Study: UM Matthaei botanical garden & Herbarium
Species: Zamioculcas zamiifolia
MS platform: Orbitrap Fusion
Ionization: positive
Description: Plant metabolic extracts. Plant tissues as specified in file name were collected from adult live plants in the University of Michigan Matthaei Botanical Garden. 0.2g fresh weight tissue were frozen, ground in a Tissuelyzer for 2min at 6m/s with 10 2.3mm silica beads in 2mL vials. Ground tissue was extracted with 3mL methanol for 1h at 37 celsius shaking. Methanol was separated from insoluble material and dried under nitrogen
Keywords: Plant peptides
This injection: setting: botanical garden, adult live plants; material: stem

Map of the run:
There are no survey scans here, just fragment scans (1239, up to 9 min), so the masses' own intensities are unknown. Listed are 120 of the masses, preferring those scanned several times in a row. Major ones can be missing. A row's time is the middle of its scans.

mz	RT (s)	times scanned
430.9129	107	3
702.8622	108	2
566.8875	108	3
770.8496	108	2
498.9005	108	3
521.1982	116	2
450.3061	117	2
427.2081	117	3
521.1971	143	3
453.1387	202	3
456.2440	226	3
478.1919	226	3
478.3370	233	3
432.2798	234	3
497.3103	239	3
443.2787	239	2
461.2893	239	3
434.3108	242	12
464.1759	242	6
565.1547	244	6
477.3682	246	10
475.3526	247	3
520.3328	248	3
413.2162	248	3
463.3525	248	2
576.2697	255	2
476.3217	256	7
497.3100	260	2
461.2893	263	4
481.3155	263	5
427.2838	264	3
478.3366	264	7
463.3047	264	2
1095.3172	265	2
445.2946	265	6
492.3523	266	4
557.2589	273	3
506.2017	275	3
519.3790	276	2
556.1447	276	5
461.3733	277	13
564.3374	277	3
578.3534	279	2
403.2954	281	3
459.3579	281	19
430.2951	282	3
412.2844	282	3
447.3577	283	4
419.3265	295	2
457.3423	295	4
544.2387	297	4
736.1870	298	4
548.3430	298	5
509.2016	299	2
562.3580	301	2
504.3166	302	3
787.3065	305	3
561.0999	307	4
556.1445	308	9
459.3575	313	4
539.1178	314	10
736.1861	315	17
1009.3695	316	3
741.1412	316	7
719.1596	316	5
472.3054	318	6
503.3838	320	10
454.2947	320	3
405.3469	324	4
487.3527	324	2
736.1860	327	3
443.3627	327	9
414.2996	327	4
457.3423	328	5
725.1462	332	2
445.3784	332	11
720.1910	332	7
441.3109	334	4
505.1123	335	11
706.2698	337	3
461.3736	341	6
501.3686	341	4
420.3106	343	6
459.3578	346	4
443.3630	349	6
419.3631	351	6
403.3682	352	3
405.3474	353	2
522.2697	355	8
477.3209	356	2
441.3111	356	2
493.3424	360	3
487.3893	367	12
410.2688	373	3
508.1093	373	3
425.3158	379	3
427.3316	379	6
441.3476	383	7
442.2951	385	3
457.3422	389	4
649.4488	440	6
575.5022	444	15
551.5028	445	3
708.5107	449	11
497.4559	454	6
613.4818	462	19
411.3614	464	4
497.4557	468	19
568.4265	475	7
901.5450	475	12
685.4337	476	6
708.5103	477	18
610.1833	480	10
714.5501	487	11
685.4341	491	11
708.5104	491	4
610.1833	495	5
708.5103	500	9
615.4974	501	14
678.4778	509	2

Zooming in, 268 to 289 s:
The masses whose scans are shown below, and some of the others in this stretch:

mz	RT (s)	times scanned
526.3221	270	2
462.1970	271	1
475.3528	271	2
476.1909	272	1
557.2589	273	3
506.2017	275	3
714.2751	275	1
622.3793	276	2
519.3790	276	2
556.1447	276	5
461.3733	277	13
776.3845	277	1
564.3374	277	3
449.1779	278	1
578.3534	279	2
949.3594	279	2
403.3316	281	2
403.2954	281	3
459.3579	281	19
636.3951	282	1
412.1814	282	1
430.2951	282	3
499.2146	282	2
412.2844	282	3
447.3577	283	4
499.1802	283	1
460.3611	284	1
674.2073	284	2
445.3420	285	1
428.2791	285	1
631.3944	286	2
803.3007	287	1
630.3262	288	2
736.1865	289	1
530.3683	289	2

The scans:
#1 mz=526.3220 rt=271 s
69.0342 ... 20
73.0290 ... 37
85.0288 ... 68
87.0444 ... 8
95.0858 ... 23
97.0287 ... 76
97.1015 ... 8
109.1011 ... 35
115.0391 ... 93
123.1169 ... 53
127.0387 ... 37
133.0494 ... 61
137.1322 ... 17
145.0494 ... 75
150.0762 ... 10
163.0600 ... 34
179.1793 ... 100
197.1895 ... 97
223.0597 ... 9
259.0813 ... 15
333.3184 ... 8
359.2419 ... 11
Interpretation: [M+NH4]+ of C24H44O11; a weak lead is CC(O)CCC1C(C)CC(OC2OC(COC3OCC(O)(CO)C3O)C(O)C(O)C2O)CC1(C)C or something close to it. Confidence 0.51.
Assigned peaks:
69.0342 = C4H5O+
73.0290 = C3H5O2+
85.0288 = C4H5O2+
87.0444 = C4H7O2+
95.0858 = C7H11+
97.0287 = C5H5O2+
97.1015 = C7H13+
109.1011 = C8H13+
115.0391 = C5H7O3+
123.1169 = C9H15+
127.0387 = C6H7O3+
133.0494 = C5H9O4+
137.1322 = C10H17+
145.0494 = C6H9O4+
150.0762 = C5H12NO4+
163.0600 = C6H11O5+
179.1793 = C13H23+
197.1895 = C13H25O+
223.0597 = C11H11O5+
259.0813 = C11H15O7+
359.2419 = C19H35O6+

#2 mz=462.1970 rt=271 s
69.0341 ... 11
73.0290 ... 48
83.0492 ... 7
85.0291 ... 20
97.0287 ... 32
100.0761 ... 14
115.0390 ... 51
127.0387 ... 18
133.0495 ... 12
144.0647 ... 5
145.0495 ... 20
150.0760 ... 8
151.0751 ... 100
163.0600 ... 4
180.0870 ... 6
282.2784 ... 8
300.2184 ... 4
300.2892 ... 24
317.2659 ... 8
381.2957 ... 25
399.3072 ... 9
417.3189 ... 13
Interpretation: [M+NH4]+ of C20H28O11; a weak lead is C=CCc1ccc(O)c(OC2OC(COC3OCC(O)C(O)C3O)C(O)C(O)C2O)c1 or something close to it. Confidence 0.50.
Structure candidates for C20H28O11 [M+NH4]+, most likely first:
Forsythenside L, C=CCc1ccc(OC2OC(COC3OCC(O)C(O)C3O)C(O)C(O)C2O)c(O)c1, p=0.11
C=CCc1ccc(O)c(OC2OC(COC3OCC(O)C(O)C3O)C(O)C(O)C2O)c1, p=0.11
other, p=0.78
Assigned peaks:
69.0341 = C4H5O+
73.0290 = C3H5O2+
83.0492 = C5H7O+
85.0291 = C4H5O2+
97.0287 = C5H5O2+
115.0390 = C5H7O3+
127.0387 = C6H7O3+
133.0495 = C5H9O4+
145.0495 = C6H9O4+
150.0760 = C5H12NO4+
151.0751 = C9H11O2+
163.0600 = C6H11O5+
180.0870 = C6H14NO5+

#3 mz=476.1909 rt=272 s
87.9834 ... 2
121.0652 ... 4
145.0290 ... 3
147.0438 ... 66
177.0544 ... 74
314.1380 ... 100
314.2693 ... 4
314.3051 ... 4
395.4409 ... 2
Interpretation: Ion C24H30NO9+, likely [M+H]+ of C24H29NO9; structure open. Confidence 0.99.
Structure candidates for C24H29NO9 [M+H]+, most likely first:
COc1cc(C=CC(=O)NCCc2ccc(O)cc2)ccc1OC1OC(CO)C(O)C(O)C1O, p=0.48
N-feruloyl tyramine-4-O-glucoside, COc1cc(C=CC(=O)NCCc2ccc(OC3OC(CO)C(O)C(O)C3O)cc2)ccc1O, p=0.09
other, p=0.43
Assigned peaks:
147.0438 = C9H7O2+
177.0544 = C10H9O3+
314.1380 = C18H20NO4+

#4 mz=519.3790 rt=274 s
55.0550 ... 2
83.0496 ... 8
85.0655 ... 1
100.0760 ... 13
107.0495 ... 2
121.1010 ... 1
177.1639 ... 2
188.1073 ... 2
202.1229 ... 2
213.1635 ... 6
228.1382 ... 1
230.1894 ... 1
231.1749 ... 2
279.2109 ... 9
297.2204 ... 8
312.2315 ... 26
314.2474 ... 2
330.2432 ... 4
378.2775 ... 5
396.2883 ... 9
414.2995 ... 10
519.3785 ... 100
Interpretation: Ion C30H51N2O5+, likely [M+H]+ of C30H50N2O5; structure open. Confidence 0.75.
Assigned peaks:
55.0550 = C4H7+
83.0496 = C5H7O+
85.0655 = C5H9O+
100.0760 = C5H10NO+
107.0495 = C7H7O+
121.1010 = C9H13+
177.1639 = C13H21+
188.1073 = C12H14NO+
202.1229 = C13H16NO+
213.1635 = C16H21+
228.1382 = C15H18NO+
230.1894 = C16H24N+
231.1749 = C16H23O+
279.2109 = C21H27+
297.2204 = C21H29O+
312.2315 = C21H30NO+
314.2474 = C21H32NO+
330.2432 = C21H32NO2+
414.2995 = C26H40NO3+
519.3785 = precursor

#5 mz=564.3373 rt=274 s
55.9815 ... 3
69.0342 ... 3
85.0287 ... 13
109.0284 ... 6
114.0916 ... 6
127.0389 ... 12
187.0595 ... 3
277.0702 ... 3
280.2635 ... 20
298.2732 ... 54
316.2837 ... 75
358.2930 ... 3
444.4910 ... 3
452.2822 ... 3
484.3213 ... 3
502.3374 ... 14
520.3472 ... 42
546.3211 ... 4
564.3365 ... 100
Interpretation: Ion formula probably C27H50NO11+. Confidence 0.57.
Assigned peaks:
69.0342 = C4H5O+
85.0287 = C4H5O2+
109.0284 = C6H5O2+
114.0916 = C6H12NO+
127.0389 = C6H7O3+
280.2635 = C18H34NO+
298.2732 = C18H36NO2+
316.2837 = C18H38NO3+
502.3374 = C26H48NO8+
520.3472 = C26H50NO9+
564.3365 = precursor

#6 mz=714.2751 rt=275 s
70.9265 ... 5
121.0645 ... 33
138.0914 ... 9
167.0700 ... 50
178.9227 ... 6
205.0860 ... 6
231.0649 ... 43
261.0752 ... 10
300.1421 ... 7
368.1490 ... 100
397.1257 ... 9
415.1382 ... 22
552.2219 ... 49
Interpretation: Ranked ion formulas (unconfirmed): C36H44NO14+, score 0.53. Under C36H44NO14+: assigned product ions: 552.2219 C30H34NO9+, 415.1382 C22H23O8+, 368.1490 C21H22NO5+, 261.0752 C14H13O5+, 231.0649 C13H11O4+, 205.0860 C12H13O3+, 167.0700 C9H11O3+, 138.0914 C8H12NO+, 121.0645 C8H9O+. Precursor loses C6H10O5 to 552.2219.

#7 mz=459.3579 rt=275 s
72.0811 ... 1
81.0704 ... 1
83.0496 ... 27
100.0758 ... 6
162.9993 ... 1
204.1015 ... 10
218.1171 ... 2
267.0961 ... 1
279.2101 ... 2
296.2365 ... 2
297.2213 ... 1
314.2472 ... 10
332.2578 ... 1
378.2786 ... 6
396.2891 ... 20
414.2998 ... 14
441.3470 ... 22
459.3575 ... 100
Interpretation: Ion C28H47N2O3+, likely [M+H]+ of C28H46N2O3; structure open. Confidence 0.97.
Structure candidates for C28H46N2O3 [M+H]+, most likely first:
CC=C(C)C(=O)NC1C(O)CC2(C)C3CCC4(C)C(=CCC4C(C)N(C)C)C3CCC2C1O, p=0.11
CC(C)=CC(=O)NC1C(O)CC2(C)C(CCC3C4CC=C(C(C)N(C)C)C4(C)CCC32)C1O, p=0.10
other, p=0.79
Assigned peaks:
83.0496 = C5H7O+
100.0758 = C5H10NO+
204.1015 = C12H14NO2+
218.1171 = C13H16NO2+
296.2365 = C21H30N+
297.2213 = C21H29O+
314.2472 = C21H32NO+
378.2786 = C26H36NO+
396.2891 = C26H38NO2+
414.2998 = C26H40NO3+
441.3470 = C28H45N2O2+
459.3575 = precursor

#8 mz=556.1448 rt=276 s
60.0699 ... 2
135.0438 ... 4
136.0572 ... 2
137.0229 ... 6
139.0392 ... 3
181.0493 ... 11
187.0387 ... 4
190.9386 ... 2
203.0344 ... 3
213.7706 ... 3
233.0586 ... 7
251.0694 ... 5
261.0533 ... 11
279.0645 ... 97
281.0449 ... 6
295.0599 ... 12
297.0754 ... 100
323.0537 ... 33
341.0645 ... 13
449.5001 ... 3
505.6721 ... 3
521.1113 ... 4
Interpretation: [M+NH4]+ of C27H22O12; probably Lithospermic acid, O=C(C=Cc1ccc(O)c2c1C(C(=O)O)C(c1ccc(O)c(O)c1)O2)OC(Cc1ccc(O)c(O)c1)C(=O)O or a near isomer. Confidence 0.89.
Structure candidates for C27H22O12 [M+NH4]+, most likely first:
Lithospermic acid, O=C(C=Cc1ccc(O)c2c1C(C(=O)O)C(c1ccc(O)c(O)c1)O2)OC(Cc1ccc(O)c(O)c1)C(=O)O, p=0.10
O=C(O)C=Cc1ccc(O)c(O)c1C(=Cc1ccc(O)c(O)c1)C(=O)OC(Cc1ccc(O)c(O)c1)C(=O)O, p=0.10
O=C(O)C=Cc1ccc(O)c2c1C(C(=O)OC(Cc1ccc(O)c(O)c1)C(=O)O)C(c1ccc(O)c(O)c1)O2, p=0.08
O=C(C=Cc1ccc(O)c2c1C(C(=O)O)C(c1ccc(O)c(O)c1)O2)OCC(C(=O)O)c1ccc(O)c(O)c1, p=0.05
other, p=0.67
Assigned peaks:
135.0438 = C8H7O2+
137.0229 = C7H5O3+
181.0493 = C9H9O4+
233.0586 = C16H9O2+
251.0694 = C16H11O3+
279.0645 = C17H11O4+
281.0449 = C16H9O5+
295.0599 = C17H11O5+
297.0754 = C17H13O5+
341.0645 = C18H13O7+

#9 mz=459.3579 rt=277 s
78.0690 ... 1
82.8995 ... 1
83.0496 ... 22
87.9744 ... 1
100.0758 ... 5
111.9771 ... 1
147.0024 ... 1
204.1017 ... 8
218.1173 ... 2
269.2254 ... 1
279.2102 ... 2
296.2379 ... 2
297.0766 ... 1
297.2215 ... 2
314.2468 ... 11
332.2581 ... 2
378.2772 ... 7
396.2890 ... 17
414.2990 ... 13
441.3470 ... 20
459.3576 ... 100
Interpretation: Ion C28H47N2O3+, likely [M+H]+ of C28H46N2O3; structure open. Confidence 0.97.
Structure candidates for C28H46N2O3 [M+H]+, most likely first:
CC=C(C)C(=O)NC1C(O)CC2(C)C3CCC4(C)C(=CCC4C(C)N(C)C)C3CCC2C1O, p=0.11
CC(C)=CC(=O)NC1C(O)CC2(C)C(CCC3C4CC=C(C(C)N(C)C)C4(C)CCC32)C1O, p=0.10
other, p=0.79
Assigned peaks:
83.0496 = C5H7O+
100.0758 = C5H10NO+
204.1017 = C12H14NO2+
218.1173 = C13H16NO2+
269.2254 = C20H29+
296.2379 = C21H30N+
297.2215 = C21H29O+
314.2468 = C21H32NO+
332.2581 = C21H34NO2+
396.2890 = C26H38NO2+
414.2990 = C26H40NO3+
441.3470 = C28H45N2O2+
459.3576 = precursor

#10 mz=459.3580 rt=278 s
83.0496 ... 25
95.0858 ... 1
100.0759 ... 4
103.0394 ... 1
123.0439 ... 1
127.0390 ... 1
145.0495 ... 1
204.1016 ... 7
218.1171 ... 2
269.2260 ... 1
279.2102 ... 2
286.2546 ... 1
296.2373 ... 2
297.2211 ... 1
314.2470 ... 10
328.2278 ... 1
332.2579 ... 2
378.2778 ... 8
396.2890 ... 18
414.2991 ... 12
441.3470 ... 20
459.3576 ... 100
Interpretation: Ion C28H47N2O3+, likely [M+H]+ of C28H46N2O3; structure open. Confidence 0.97. Class: Steroids and steroid derivatives.
Structure candidates for C28H46N2O3 [M+H]+, most likely first:
CC=C(C)C(=O)NC1C(O)CC2(C)C3CCC4(C)C(=CCC4C(C)N(C)C)C3CCC2C1O, p=0.11
CC(C)=CC(=O)NC1C(O)CC2(C)C(CCC3C4CC=C(C(C)N(C)C)C4(C)CCC32)C1O, p=0.10
other, p=0.79
Assigned peaks:
83.0496 = C5H7O+
100.0759 = C5H10NO+
204.1016 = C12H14NO2+
218.1171 = C13H16NO2+
269.2260 = C20H29+
296.2373 = C21H30N+
297.2211 = C21H29O+
314.2470 = C21H32NO+
332.2579 = C21H34NO2+
378.2778 = C26H36NO+
396.2890 = C26H38NO2+
414.2991 = C26H40NO3+
441.3470 = C28H45N2O2+
459.3576 = precursor

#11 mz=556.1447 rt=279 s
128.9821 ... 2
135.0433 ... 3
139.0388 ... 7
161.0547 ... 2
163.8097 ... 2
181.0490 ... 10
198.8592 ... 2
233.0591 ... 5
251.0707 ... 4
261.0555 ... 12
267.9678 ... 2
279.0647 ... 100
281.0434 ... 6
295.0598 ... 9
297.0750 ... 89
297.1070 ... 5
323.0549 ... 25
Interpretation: Lithospermic acid, O=C(C=Cc1ccc(O)c2c1C(C(=O)O)C(c1ccc(O)c(O)c1)O2)OC(Cc1ccc(O)c(O)c1)C(=O)O or a close isomer (C27H22O12, [M+NH4]+). Confidence 0.92.
Structure candidates for C27H22O12 [M+NH4]+, most likely first:
Lithospermic acid, O=C(C=Cc1ccc(O)c2c1C(C(=O)O)C(c1ccc(O)c(O)c1)O2)OC(Cc1ccc(O)c(O)c1)C(=O)O, p=0.14
O=C(O)C=Cc1ccc(O)c(O)c1C(=Cc1ccc(O)c(O)c1)C(=O)OC(Cc1ccc(O)c(O)c1)C(=O)O, p=0.05
O=C(C=Cc1ccc(O)c2c1C(C(=O)O)C(c1ccc(O)c(O)c1)O2)OCC(C(=O)O)c1ccc(O)c(O)c1, p=0.03
other, p=0.78
Assigned peaks:
139.0388 = C7H7O3+
181.0490 = C9H9O4+
233.0591 = C16H9O2+
279.0647 = C17H11O4+
281.0434 = C16H9O5+
295.0598 = C17H11O5+
297.0750 = C17H13O5+
323.0549 = C18H11O6+

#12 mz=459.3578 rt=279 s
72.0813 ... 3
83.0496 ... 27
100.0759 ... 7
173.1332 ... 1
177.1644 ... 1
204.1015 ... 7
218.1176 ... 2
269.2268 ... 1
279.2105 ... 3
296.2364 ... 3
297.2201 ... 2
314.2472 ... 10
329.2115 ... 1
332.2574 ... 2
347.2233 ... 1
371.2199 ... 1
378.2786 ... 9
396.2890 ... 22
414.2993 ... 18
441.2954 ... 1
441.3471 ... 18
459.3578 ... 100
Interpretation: Ion C28H47N2O3+, likely [M+H]+ of C28H46N2O3; structure open. Confidence 0.97. Class: Steroids and steroid derivatives.
Structure candidates for C28H46N2O3 [M+H]+, most likely first:
CC=C(C)C(=O)NC1C(O)CC2(C)C3CCC4(C)C(=CCC4C(C)N(C)C)C3CCC2C1O, p=0.11
CC(C)=CC(=O)NC1C(O)CC2(C)C(CCC3C4CC=C(C(C)N(C)C)C4(C)CCC32)C1O, p=0.10
other, p=0.79
Assigned peaks:
72.0813 = C4H10N+
83.0496 = C5H7O+
100.0759 = C5H10NO+
204.1015 = C12H14NO2+
218.1176 = C13H16NO2+
296.2364 = C21H30N+
297.2201 = C21H29O+
314.2472 = C21H32NO+
332.2574 = C21H34NO2+
378.2786 = C26H36NO+
396.2890 = C26H38NO2+
414.2993 = C26H40NO3+
441.3471 = C28H45N2O2+
459.3578 = precursor

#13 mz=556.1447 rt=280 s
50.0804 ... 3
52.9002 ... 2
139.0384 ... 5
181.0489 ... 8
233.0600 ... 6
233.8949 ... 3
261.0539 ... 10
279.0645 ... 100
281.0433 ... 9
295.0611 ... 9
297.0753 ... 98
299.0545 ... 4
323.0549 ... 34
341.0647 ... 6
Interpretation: Lithospermic acid, O=C(C=Cc1ccc(O)c2c1C(C(=O)O)C(c1ccc(O)c(O)c1)O2)OC(Cc1ccc(O)c(O)c1)C(=O)O or a close isomer (C27H22O12, [M+NH4]+). Confidence 0.92.
Structure candidates for C27H22O12 [M+NH4]+, most likely first:
Lithospermic acid, O=C(C=Cc1ccc(O)c2c1C(C(=O)O)C(c1ccc(O)c(O)c1)O2)OC(Cc1ccc(O)c(O)c1)C(=O)O, p=0.14
O=C(O)C=Cc1ccc(O)c(O)c1C(=Cc1ccc(O)c(O)c1)C(=O)OC(Cc1ccc(O)c(O)c1)C(=O)O, p=0.05
O=C(C=Cc1ccc(O)c2c1C(C(=O)O)C(c1ccc(O)c(O)c1)O2)OCC(C(=O)O)c1ccc(O)c(O)c1, p=0.03
other, p=0.78
Assigned peaks:
139.0384 = C7H7O3+
181.0489 = C9H9O4+
233.0600 = C16H9O2+
261.0539 = C17H9O3+
279.0645 = C17H11O4+
281.0433 = C16H9O5+
297.0753 = C17H13O5+
323.0549 = C18H11O6+
341.0647 = C18H13O7+

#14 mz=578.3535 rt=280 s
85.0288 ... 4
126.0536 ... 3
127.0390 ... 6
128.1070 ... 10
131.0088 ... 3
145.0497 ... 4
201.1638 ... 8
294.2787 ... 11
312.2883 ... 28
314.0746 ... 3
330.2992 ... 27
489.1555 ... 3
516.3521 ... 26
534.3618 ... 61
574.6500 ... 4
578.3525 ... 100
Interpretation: By mass alone: 145.0497 C6H9O4+, 128.1070 C7H14NO+, 127.0390 C6H7O3+, 85.0288 C4H5O2+.

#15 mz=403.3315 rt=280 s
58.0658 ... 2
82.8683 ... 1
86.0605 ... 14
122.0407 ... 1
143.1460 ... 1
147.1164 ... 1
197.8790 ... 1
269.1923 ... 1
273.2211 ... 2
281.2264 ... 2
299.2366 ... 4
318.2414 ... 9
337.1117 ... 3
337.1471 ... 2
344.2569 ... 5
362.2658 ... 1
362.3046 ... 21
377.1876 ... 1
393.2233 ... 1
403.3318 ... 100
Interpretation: Ion formula C25H43N2O2+; adduct and structure open. Confidence 0.97.
Assigned peaks:
58.0658 = C3H8N+
86.0605 = C4H8NO+
147.1164 = C11H15+
273.2211 = C19H29O+
299.2366 = C21H31O+
362.3046 = C23H40NO2+
403.3318 = precursor

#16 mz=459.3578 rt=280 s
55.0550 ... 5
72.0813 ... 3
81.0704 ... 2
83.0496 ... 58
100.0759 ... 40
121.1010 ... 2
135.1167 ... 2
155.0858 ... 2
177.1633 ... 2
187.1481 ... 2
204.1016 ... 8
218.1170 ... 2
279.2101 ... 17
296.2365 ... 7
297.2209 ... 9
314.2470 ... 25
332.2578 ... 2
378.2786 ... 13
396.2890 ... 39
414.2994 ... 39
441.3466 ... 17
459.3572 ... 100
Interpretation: Ion C28H47N2O3+, likely [M+H]+ of C28H46N2O3; structure open. Confidence 0.96.
Structure candidates for C28H46N2O3 [M+H]+, most likely first:
CC=C(C)C(=O)NC1C(O)CC2(C)C3CCC4(C)C(=CCC4C(C)N(C)C)C3CCC2C1O, p=0.11
CC(C)=CC(=O)NC1C(O)CC2(C)C(CCC3C4CC=C(C(C)N(C)C)C4(C)CCC32)C1O, p=0.10
other, p=0.79
Assigned peaks:
55.0550 = C4H7+
72.0813 = C4H10N+
83.0496 = C5H7O+
100.0759 = C5H10NO+
204.1016 = C12H14NO2+
218.1170 = C13H16NO2+
296.2365 = C21H30N+
297.2209 = C21H29O+
314.2470 = C21H32NO+
378.2786 = C26H36NO+
396.2890 = C26H38NO2+
414.2994 = C26H40NO3+
441.3466 = C28H45N2O2+
459.3572 = precursor

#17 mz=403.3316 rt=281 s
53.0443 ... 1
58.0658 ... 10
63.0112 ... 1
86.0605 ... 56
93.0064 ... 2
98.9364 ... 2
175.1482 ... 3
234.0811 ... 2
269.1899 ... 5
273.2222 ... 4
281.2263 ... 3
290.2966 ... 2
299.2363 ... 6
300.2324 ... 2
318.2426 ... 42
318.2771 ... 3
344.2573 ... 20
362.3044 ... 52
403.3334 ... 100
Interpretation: Ion formula C25H43N2O2+; adduct and structure open. Confidence 0.97.
Assigned peaks:
58.0658 = C3H8N+
86.0605 = C4H8NO+
175.1482 = C13H19+
299.2363 = C21H31O+
300.2324 = C20H30NO+
318.2426 = C20H32NO2+
344.2573 = C22H34NO2+
362.3044 = C23H40NO2+
403.3334 = precursor

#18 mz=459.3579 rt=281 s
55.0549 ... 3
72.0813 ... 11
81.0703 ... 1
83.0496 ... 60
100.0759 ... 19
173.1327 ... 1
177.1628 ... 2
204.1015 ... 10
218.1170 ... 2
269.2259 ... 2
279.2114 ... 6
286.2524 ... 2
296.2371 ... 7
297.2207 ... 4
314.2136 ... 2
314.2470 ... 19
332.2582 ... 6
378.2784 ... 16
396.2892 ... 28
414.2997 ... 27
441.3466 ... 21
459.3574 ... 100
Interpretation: Ion C28H47N2O3+, likely [M+H]+ of C28H46N2O3; structure open. Confidence 0.97.
Structure candidates for C28H46N2O3 [M+H]+, most likely first:
CC=C(C)C(=O)NC1C(O)CC2(C)C3CCC4(C)C(=CCC4C(C)N(C)C)C3CCC2C1O, p=0.11
CC(C)=CC(=O)NC1C(O)CC2(C)C(CCC3C4CC=C(C(C)N(C)C)C4(C)CCC32)C1O, p=0.10
other, p=0.79
Assigned peaks:
55.0549 = C4H7+
72.0813 = C4H10N+
83.0496 = C5H7O+
100.0759 = C5H10NO+
204.1015 = C12H14NO2+
269.2259 = C20H29+
296.2371 = C21H30N+
297.2207 = C21H29O+
314.2470 = C21H32NO+
332.2582 = C21H34NO2+
378.2784 = C26H36NO+
396.2892 = C26H38NO2+
414.2997 = C26H40NO3+
441.3466 = C28H45N2O2+
459.3574 = precursor

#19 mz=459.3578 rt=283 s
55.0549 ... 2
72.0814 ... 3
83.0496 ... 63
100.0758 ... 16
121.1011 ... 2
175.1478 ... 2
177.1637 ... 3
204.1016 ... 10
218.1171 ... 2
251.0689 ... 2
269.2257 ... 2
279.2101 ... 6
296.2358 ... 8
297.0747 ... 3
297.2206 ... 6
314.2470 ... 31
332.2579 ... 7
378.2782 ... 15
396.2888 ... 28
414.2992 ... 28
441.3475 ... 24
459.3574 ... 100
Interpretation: Ion C28H47N2O3+, likely [M+H]+ of C28H46N2O3; structure open. Confidence 0.97.
Structure candidates for C28H46N2O3 [M+H]+, most likely first:
CC=C(C)C(=O)NC1C(O)CC2(C)C3CCC4(C)C(=CCC4C(C)N(C)C)C3CCC2C1O, p=0.11
CC(C)=CC(=O)NC1C(O)CC2(C)C(CCC3C4CC=C(C(C)N(C)C)C4(C)CCC32)C1O, p=0.10
other, p=0.79
Assigned peaks:
72.0814 = C4H10N+
83.0496 = C5H7O+
100.0758 = C5H10NO+
177.1637 = C13H21+
204.1016 = C12H14NO2+
297.2206 = C21H29O+
314.2470 = C21H32NO+
332.2579 = C21H34NO2+
378.2782 = C26H36NO+
396.2888 = C26H38NO2+
414.2992 = C26H40NO3+
441.3475 = C28H45N2O2+
459.3574 = precursor

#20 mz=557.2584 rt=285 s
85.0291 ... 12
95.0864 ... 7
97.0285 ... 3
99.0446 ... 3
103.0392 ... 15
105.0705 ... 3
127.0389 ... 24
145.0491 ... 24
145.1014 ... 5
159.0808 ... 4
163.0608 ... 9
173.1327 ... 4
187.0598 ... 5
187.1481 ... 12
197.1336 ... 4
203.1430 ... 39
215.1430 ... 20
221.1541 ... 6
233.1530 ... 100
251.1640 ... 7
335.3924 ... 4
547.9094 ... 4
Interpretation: Ion formula C27H41O12+; adduct and structure open. Confidence 0.98.
Assigned peaks:
85.0291 = C4H5O2+
95.0864 = C7H11+
103.0392 = C4H7O3+
127.0389 = C6H7O3+
145.0491 = C6H9O4+
145.1014 = C11H13+
159.0808 = C11H11O+
163.0608 = C6H11O5+
173.1327 = C13H17+
187.0598 = C8H11O5+
187.1481 = C14H19+
203.1430 = C14H19O+
215.1430 = C15H19O+
221.1541 = C14H21O2+
233.1530 = C15H21O2+
251.1640 = C15H23O3+

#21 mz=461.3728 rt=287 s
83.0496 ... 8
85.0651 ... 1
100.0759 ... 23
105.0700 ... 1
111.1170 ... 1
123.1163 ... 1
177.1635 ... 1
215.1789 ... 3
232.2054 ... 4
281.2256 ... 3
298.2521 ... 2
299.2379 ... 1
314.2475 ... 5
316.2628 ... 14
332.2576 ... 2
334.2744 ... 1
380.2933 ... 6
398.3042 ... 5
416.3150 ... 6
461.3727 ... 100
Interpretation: [M+H]+ of C28H48N2O3; a weak lead is CC=C(C)C(=O)NC1C(O)CC2(C)C(CCC3C2CCC2(C)C3CCC2C(C)N(C)C)C1O or something close to it. Confidence 0.51. Class: Steroids and steroid derivatives.
Structure candidates for C28H48N2O3 [M+H]+, most likely first:
CC=C(C)C(=O)NC1C(O)CC2(C)C(CCC3C2CCC2(C)C3CCC2C(C)N(C)C)C1O, p=0.14
other, p=0.86
Assigned peaks:
83.0496 = C5H7O+
85.0651 = C5H9O+
100.0759 = C5H10NO+
105.0700 = C8H9+
111.1170 = C8H15+
215.1789 = C16H23+
232.2054 = C16H26N+
298.2521 = C21H32N+
314.2475 = C21H32NO+
316.2628 = C21H34NO+
332.2576 = C21H34NO2+
334.2744 = C21H36NO2+
398.3042 = C26H40NO2+
416.3150 = C26H42NO3+
461.3727 = precursor

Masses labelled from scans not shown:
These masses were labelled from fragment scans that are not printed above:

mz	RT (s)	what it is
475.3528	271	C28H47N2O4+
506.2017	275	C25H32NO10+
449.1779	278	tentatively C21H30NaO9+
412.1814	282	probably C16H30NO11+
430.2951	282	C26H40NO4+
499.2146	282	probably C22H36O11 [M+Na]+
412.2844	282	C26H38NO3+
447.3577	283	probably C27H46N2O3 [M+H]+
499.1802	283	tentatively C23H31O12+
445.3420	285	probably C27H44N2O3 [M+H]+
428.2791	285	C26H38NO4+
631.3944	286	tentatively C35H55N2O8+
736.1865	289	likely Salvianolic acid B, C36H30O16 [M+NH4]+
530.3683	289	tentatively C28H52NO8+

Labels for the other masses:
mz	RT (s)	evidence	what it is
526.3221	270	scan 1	tentatively CC(O)CCC1C(C)CC(OC2OC(COC3OCC(O)(CO)C3O)C(O)C(O)C2O)CC1(C)C or an isomer, C24H44O11 [M+NH4]+
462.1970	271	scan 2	tentatively C=CCc1ccc(O)c(OC2OC(COC3OCC(O)C(O)C3O)C(O)C(O)C2O)c1 or an isomer, C20H28O11 [M+NH4]+
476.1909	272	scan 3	probably C24H29NO9 [M+H]+
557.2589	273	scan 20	C27H41O12+
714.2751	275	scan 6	unlabelled
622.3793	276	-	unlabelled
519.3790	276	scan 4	probably C30H50N2O5 [M+H]+
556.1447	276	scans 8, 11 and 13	likely Lithospermic acid or an isomer, C27H22O12 [M+NH4]+
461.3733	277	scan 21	tentatively CC=C(C)C(=O)NC1C(O)CC2(C)C(CCC3C2CCC2(C)C3CCC2C(C)N(C)C)C1O or an isomer, C28H48N2O3 [M+H]+
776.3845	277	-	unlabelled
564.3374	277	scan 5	tentatively C27H50NO11+
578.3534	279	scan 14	unlabelled
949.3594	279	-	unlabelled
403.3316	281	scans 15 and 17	C25H43N2O2+
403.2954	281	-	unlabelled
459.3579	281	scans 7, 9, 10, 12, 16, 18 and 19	probably C28H46N2O3 [M+H]+
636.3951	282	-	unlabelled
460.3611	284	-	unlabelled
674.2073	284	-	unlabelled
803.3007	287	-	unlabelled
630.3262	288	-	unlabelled